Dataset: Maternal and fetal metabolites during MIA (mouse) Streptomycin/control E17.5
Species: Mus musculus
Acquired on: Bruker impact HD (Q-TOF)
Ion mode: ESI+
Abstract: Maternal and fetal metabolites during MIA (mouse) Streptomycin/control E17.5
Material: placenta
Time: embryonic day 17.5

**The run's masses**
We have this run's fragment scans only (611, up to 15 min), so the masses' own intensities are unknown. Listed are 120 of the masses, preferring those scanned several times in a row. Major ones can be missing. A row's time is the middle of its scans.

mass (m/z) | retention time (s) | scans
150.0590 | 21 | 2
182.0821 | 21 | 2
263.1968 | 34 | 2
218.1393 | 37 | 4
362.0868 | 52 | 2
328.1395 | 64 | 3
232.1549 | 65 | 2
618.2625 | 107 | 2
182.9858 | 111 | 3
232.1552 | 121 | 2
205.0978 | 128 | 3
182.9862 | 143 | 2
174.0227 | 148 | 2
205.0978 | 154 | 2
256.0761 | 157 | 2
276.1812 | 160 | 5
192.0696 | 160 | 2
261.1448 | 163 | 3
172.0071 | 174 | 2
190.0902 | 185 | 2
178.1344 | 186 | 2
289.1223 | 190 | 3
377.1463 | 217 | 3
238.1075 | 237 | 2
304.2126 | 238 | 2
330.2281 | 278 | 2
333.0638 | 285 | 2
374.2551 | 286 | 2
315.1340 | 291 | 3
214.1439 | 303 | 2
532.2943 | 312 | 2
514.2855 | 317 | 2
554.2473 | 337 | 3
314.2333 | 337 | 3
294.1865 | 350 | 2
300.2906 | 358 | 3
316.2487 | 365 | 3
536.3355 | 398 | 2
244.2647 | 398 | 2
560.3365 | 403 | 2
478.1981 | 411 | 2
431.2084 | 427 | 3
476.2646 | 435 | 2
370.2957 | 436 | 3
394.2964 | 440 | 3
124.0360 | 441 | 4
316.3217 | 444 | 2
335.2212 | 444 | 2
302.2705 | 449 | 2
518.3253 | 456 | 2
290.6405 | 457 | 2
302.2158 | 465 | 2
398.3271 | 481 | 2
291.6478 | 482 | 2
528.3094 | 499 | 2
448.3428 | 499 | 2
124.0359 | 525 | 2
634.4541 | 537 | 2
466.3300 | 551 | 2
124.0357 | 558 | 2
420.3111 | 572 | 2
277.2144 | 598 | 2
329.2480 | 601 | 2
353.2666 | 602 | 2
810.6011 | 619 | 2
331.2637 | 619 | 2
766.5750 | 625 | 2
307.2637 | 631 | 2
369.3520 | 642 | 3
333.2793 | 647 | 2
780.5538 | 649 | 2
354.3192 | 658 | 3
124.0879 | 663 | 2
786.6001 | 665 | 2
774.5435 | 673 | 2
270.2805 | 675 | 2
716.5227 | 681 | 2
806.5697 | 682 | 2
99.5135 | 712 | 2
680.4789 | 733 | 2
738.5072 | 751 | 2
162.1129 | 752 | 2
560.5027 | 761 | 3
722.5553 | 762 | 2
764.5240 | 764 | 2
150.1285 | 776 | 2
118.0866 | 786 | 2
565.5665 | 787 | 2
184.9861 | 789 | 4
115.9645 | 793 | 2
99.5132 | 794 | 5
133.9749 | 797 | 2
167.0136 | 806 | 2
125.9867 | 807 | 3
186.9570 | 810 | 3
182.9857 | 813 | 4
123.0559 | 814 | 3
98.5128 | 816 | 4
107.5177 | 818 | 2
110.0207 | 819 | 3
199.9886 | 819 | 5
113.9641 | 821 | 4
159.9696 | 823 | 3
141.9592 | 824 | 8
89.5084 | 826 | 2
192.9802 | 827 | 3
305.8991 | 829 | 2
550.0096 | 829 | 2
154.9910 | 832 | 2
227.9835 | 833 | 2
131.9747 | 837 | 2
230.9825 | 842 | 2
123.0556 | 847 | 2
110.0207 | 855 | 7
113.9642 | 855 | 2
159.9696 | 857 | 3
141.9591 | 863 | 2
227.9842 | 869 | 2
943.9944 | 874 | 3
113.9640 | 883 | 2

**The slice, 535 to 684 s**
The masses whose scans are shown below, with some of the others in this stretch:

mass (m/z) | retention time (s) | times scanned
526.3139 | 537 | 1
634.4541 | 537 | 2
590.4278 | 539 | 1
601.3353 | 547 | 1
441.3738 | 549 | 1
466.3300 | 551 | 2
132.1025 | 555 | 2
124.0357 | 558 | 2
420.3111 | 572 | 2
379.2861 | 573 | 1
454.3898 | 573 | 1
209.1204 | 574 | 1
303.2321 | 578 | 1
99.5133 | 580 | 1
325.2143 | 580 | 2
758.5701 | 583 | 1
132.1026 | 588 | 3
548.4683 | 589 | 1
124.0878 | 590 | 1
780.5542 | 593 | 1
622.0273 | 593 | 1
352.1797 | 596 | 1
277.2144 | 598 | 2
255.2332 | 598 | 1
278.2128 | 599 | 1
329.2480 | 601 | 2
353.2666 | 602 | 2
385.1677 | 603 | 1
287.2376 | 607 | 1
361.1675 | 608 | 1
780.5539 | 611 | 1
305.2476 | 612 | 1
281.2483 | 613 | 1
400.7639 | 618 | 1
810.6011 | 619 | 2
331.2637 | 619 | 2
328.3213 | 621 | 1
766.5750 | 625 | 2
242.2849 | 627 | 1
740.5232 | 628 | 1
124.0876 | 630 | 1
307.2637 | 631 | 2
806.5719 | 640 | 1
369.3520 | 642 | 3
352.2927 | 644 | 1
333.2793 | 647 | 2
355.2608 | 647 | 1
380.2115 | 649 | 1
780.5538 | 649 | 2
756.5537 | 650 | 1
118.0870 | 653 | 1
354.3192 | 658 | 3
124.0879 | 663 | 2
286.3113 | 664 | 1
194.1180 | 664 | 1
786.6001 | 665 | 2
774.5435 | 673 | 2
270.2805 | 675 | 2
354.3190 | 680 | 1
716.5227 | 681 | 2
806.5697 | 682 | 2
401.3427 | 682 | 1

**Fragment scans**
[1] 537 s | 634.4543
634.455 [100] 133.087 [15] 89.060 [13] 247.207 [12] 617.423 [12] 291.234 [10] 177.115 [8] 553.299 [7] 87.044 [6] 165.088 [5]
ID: The ion is C33H64NO10+. A better scan would help confirm this.
Peaks:
  634.455 C33H64NO10+ (precursor)
  291.234 C19H31O2+
  247.207 C17H27O+
  177.115 C11H15NO+•
  133.087 C6H13O3+
  89.060 C4H9O2+
  87.044 C4H7O2+

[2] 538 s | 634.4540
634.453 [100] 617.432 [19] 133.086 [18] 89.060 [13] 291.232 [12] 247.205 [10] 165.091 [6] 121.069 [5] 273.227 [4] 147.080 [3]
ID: Likely Nonoxynol-9, CCCCCCCCCc1ccc(OCCOCCOCCOCCOCCOCCOCCOCCOCCO)cc1 or a close isomer (C33H60O10, [M+NH4]+). Likely class: Phenol ethers.
Peaks:
  634.453 C33H64NO10+ (precursor)
  617.432 C33H61O10+ loss of NH3
  291.232 C19H31O2+
  165.091 C10H13O2+
  133.086 C6H13O3+
  89.060 C4H9O2+
Structure candidates for C33H60O10 [M+NH4]+, most likely first:
  Nonoxynol-9, CCCCCCCCCc1ccc(OCCOCCOCCOCCOCCOCCOCCOCCOCCO)cc1 (0.30)
  CCCCCCC(C)(C)c1ccc(OCCOCCOCCOCCOCCOCCOCCOCCOCCO)cc1 (0.07)
  CCC(C)CCC(CC)c1ccc(OCCOCCOCCOCCOCCOCCOCCOCCOCCO)cc1 (0.06)
  CCC(C)CC(C)(CC)c1ccc(OCCOCCOCCOCCOCCOCCOCCOCCOCCO)cc1 (0.04)
  not listed (0.53)

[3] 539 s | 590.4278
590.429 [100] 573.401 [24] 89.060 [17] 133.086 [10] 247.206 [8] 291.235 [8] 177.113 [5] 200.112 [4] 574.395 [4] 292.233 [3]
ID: [M+NH4]+ of C31H56O9; best candidate, uncertain: CCCCCCCCCc1ccc(OCCOCCOCCOCCOCCOCCOCCOCCO)cc1.
Peaks:
  590.429 C31H60NO9+ (precursor)
  574.395 C30H56NO9+ loss of CH4
  573.401 C31H57O9+ loss of NH3
  247.206 C17H27O+
Structure candidates for C31H56O9 [M+NH4]+, most likely first:
  CCCCCCCCCc1ccc(OCCOCCOCCOCCOCCOCCOCCOCCO)cc1 (0.69)
  not listed (0.31)

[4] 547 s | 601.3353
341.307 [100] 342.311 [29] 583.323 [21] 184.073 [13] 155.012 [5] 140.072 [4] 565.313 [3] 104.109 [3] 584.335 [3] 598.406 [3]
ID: Likely the lipid LPI 18:0 (C27H53O12P, [M+H]+).
Peaks:
  341.307 C21H41O3+
  155.012 C3H8O5P+

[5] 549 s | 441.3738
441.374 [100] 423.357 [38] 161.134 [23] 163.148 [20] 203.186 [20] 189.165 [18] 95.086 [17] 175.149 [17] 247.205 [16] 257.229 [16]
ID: The ion is C30H49O2+.

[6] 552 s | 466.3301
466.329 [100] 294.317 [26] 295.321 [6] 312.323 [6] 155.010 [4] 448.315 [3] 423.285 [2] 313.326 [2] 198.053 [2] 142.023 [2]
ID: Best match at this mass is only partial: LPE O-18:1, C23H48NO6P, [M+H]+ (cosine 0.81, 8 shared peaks).

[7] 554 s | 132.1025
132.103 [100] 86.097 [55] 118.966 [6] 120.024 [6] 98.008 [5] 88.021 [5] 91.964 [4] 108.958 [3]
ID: Tentatively Leucine, CC(C)CC(N)C(=O)O or a related isomer (C6H13NO2, [M+H]+). Likely class: Carboxylic acids and derivatives. A better scan would help confirm this.
Peaks:
  132.103 C6H14NO2+ (precursor)
  86.097 C5H12N+ loss of CH2O2

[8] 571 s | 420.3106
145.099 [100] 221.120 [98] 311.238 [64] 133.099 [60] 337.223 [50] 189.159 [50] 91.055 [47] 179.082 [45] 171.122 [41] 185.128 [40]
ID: Ion formula probably C25H42NO4+. A better scan would help confirm this. Much of the strong signal is not assigned to this ion.

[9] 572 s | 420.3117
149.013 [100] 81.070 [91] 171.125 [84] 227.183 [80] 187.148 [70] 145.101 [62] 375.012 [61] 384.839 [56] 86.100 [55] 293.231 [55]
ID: Ion formula probably C25H42NO4+. Much of the strong signal is not assigned to this ion.

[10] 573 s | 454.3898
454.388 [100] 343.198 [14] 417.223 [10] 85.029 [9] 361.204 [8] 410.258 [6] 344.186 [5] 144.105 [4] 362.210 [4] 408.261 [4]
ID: Small ions: 85.029 C4H5O2+.

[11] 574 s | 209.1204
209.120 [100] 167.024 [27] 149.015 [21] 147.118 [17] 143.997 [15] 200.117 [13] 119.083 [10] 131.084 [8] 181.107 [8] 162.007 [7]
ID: Small ions: 147.118 C11H15+.

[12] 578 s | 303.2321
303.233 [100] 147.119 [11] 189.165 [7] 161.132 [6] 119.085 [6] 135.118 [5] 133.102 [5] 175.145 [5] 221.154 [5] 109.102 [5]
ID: The ion is C20H31O2+.

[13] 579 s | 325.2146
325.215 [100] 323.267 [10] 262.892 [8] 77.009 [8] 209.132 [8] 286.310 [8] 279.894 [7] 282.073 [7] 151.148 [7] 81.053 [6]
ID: The ion is C20H30NaO2+. This ion alone may not settle the call.

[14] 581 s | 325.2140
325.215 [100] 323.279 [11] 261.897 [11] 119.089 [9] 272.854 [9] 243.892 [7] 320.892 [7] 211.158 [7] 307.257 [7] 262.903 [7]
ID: The ion is C20H30NaO2+. This ion alone may not settle the call.

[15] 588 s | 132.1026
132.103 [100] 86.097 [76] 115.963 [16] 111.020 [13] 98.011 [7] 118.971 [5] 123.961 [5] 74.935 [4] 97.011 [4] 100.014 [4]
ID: Tentatively Leucine, CC(C)CC(N)C(=O)O or a related isomer (C6H13NO2, [M+H]+). Likely class: Carboxylic acids and derivatives. A better scan would help confirm this.
Peaks:
  132.103 C6H14NO2+ (precursor)
  86.097 C5H12N+ loss of CH2O2

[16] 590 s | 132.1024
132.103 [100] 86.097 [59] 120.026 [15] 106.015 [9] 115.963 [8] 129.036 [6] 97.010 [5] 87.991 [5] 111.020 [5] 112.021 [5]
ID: Tentatively Leucine, CC(C)CC(N)C(=O)O or a related isomer (C6H13NO2, [M+H]+). Likely class: Carboxylic acids and derivatives.
Peaks:
  132.103 C6H14NO2+ (precursor)
  86.097 C5H12N+ loss of CH2O2

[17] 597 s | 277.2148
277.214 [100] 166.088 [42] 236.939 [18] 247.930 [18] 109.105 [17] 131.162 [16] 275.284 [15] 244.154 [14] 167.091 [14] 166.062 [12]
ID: The ion is C16H30NaO2+. This ion alone may not settle the call. Much of the strong signal is not assigned to this ion.

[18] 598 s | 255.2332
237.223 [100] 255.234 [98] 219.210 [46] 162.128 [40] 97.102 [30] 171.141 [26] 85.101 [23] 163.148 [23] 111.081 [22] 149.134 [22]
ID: The ion is C16H31O2+. A better scan would help confirm this.

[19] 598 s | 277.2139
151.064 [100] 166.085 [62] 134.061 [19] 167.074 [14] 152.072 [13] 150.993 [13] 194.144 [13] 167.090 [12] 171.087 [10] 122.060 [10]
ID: The ion is C16H30NaO2+. This ion alone may not settle the call. Much of the strong signal is not assigned to this ion.

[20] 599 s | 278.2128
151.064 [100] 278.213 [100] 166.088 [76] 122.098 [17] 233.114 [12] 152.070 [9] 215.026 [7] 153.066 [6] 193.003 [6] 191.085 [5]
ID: [M+H]+ of C17H27NO2, probably 2-Ethylhexyl 4-(dimethylamino)benzoate, CCCCC(CC)COC(=O)c1ccc(N(C)C)cc1. Likely class: Benzene and substituted derivatives. A better scan would help confirm this.
Peaks:
  278.213 C17H28NO2+ (precursor)
  166.088 C9H12NO2+ from *OC(=O)c1ccc(N(C)C)cc1
  151.064 C8H9NO2+•
Structure candidates for C17H27NO2 [M+H]+, most likely first:
  2-Ethylhexyl 4-(dimethylamino)benzoate, CCCCC(CC)COC(=O)c1ccc(N(C)C)cc1 (0.89)
  not listed (0.11)

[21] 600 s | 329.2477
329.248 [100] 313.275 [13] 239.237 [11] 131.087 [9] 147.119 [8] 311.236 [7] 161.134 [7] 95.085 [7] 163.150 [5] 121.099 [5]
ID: The ion is C22H33O2+. A better scan would help confirm this.

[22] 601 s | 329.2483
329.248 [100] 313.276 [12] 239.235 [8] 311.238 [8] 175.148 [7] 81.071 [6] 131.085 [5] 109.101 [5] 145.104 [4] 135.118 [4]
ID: The ion is C22H33O2+.
Peaks:
  329.248 C22H33O2+ (precursor)
  311.238 C22H31O+ loss of H2O
  175.148 C13H19+ loss of C9H14O2
  135.118 C10H15+ loss of C12H18O2
  131.085 C10H11+ loss of C12H22O2
  109.101 C8H13+
  81.071 C6H9+

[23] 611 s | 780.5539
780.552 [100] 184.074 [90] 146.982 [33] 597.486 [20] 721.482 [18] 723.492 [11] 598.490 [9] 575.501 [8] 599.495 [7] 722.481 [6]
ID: Ion formula probably C42H80NNaO8P+. Likely class: Glycerophospholipids.
Peaks:
  780.552 C42H80NNaO8P+ (precursor)
  721.482 C39H71NaO8P+ loss of C3H9N
  575.501 C35H68NaO4+
  146.982 C2H5NaO4P+

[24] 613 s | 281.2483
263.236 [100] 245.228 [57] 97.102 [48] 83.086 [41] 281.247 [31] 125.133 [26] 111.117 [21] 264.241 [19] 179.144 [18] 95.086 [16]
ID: Likely formula C18H32O2 ([M+H]+, ion C18H33O2+). Likely class: Fatty Acyls.
Peaks:
  281.247 C18H33O2+ (precursor)
  245.228 C18H29+ loss of 2 H2O
  179.144 C12H19O+ loss of C6H14O
  125.133 C9H17+ loss of C9H16O2
  111.117 C8H15+ loss of C10H18O2
  97.102 C7H13+ loss of C11H20O2
  95.086 C7H11+ loss of C11H22O2
  83.086 C6H11+ loss of C12H22O2

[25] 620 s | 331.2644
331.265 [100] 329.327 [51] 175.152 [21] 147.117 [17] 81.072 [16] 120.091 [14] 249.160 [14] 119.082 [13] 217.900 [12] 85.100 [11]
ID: Ion formula probably C22H35O2+. Much of the strong signal is not assigned to this ion.

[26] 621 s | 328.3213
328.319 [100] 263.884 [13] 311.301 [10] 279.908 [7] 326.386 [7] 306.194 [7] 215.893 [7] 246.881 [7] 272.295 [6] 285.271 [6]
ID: Unassigned.

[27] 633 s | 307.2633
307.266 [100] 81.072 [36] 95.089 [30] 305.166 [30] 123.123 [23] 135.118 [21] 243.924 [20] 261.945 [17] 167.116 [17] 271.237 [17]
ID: The ion is C20H35O2+. Much of the strong signal is not assigned to this ion.

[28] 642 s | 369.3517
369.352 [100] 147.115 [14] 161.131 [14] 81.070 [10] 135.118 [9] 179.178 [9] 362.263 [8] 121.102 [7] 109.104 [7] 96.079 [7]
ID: Ion formula probably C27H45+.

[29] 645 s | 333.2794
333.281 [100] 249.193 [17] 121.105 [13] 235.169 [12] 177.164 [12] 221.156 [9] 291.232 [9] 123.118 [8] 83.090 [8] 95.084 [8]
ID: Ion formula probably C22H37O2+.

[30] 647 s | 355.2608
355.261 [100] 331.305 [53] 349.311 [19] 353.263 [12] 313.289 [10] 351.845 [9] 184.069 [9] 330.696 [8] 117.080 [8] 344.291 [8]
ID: The ion is C22H36NaO2+. This ion alone may not settle the call.

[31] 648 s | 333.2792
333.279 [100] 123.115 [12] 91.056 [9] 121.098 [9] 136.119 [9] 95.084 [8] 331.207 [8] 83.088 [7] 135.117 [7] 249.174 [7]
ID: Ion formula probably C22H37O2+.

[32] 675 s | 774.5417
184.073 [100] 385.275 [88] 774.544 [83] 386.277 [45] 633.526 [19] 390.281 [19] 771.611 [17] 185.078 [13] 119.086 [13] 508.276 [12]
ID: The ion is C45H77NO7P+. Likely class: Glycerophospholipids. A better scan would help confirm this.
Peaks:
  774.544 C45H77NO7P+ (precursor)
  633.526 C43H69O3+ loss of C2H8NO4P
  390.281 C27H36NO+
  119.086 C9H11+

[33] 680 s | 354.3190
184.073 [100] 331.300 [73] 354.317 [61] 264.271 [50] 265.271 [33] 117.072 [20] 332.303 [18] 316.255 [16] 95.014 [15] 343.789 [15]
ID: Unknown.

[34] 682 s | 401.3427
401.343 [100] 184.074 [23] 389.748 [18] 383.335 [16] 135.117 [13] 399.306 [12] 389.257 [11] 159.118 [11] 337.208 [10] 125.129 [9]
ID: Small ions: 159.118 C12H15+, 135.117 C10H15+.

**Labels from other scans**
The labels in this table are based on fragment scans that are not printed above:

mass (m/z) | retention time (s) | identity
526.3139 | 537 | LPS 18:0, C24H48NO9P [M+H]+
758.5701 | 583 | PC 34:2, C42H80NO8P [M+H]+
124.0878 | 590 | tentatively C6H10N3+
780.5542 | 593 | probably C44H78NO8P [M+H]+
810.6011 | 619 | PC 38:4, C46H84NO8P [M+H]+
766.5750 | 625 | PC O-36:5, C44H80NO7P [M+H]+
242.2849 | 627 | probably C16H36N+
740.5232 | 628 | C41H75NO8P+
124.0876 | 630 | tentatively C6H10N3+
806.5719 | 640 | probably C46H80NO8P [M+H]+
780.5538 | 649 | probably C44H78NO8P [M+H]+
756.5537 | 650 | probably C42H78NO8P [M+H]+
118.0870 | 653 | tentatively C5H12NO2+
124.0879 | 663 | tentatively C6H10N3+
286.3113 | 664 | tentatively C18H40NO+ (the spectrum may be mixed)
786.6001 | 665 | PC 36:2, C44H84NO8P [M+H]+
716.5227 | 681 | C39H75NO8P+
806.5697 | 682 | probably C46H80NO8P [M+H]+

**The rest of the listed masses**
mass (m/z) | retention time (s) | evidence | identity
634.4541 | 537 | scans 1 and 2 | likely Nonoxynol-9 or an isomer, C33H60O10 [M+NH4]+, usually a lab contaminant
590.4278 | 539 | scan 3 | tentatively CCCCCCCCCc1ccc(OCCOCCOCCOCCOCCOCCOCCOCCO)cc1, C31H56O9 [M+NH4]+, usually a lab contaminant
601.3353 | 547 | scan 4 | likely LPI 18:0, C27H53O12P [M+H]+
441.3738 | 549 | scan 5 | probably C30H49O2+
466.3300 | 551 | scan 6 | unknown
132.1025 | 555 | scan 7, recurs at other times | tentatively Leucine or an isomer, C6H13NO2 [M+H]+ (perhaps background, or a peak's tail)
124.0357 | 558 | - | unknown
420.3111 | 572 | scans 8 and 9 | tentatively C25H42NO4+ (the spectrum may be mixed)
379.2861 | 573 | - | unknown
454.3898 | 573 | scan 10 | unknown
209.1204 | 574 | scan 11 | unknown
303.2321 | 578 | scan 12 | probably C20H31O2+
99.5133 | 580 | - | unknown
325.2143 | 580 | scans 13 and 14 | probably C20H30NaO2+
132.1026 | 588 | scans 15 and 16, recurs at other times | tentatively Leucine or an isomer, C6H13NO2 [M+H]+ (perhaps background, or a peak's tail)
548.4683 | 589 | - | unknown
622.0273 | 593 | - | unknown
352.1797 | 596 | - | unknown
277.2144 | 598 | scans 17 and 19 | probably C16H30NaO2+ (the spectrum may be mixed)
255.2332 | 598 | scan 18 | probably C16H31O2+
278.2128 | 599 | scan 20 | likely 2-Ethylhexyl 4-(dimethylamino)benzoate, C17H27NO2 [M+H]+
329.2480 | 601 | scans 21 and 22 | probably C22H33O2+
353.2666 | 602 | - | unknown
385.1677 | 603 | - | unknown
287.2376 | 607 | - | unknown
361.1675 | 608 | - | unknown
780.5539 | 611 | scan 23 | tentatively C42H80NNaO8P+
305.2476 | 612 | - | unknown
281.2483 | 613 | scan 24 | probably C18H32O2 [M+H]+
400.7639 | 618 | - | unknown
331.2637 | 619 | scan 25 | tentatively C22H35O2+ (the spectrum may be mixed)
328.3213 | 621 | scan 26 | unknown
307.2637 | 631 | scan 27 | probably C20H35O2+ (the spectrum may be mixed)
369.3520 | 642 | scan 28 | tentatively C27H45+
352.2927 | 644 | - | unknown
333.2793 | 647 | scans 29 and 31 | tentatively C22H37O2+
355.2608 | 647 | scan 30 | probably C22H36NaO2+
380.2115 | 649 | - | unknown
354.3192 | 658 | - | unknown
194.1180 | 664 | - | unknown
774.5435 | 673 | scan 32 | probably C45H77NO7P+
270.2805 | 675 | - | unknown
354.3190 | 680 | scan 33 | unknown
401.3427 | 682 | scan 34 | unknown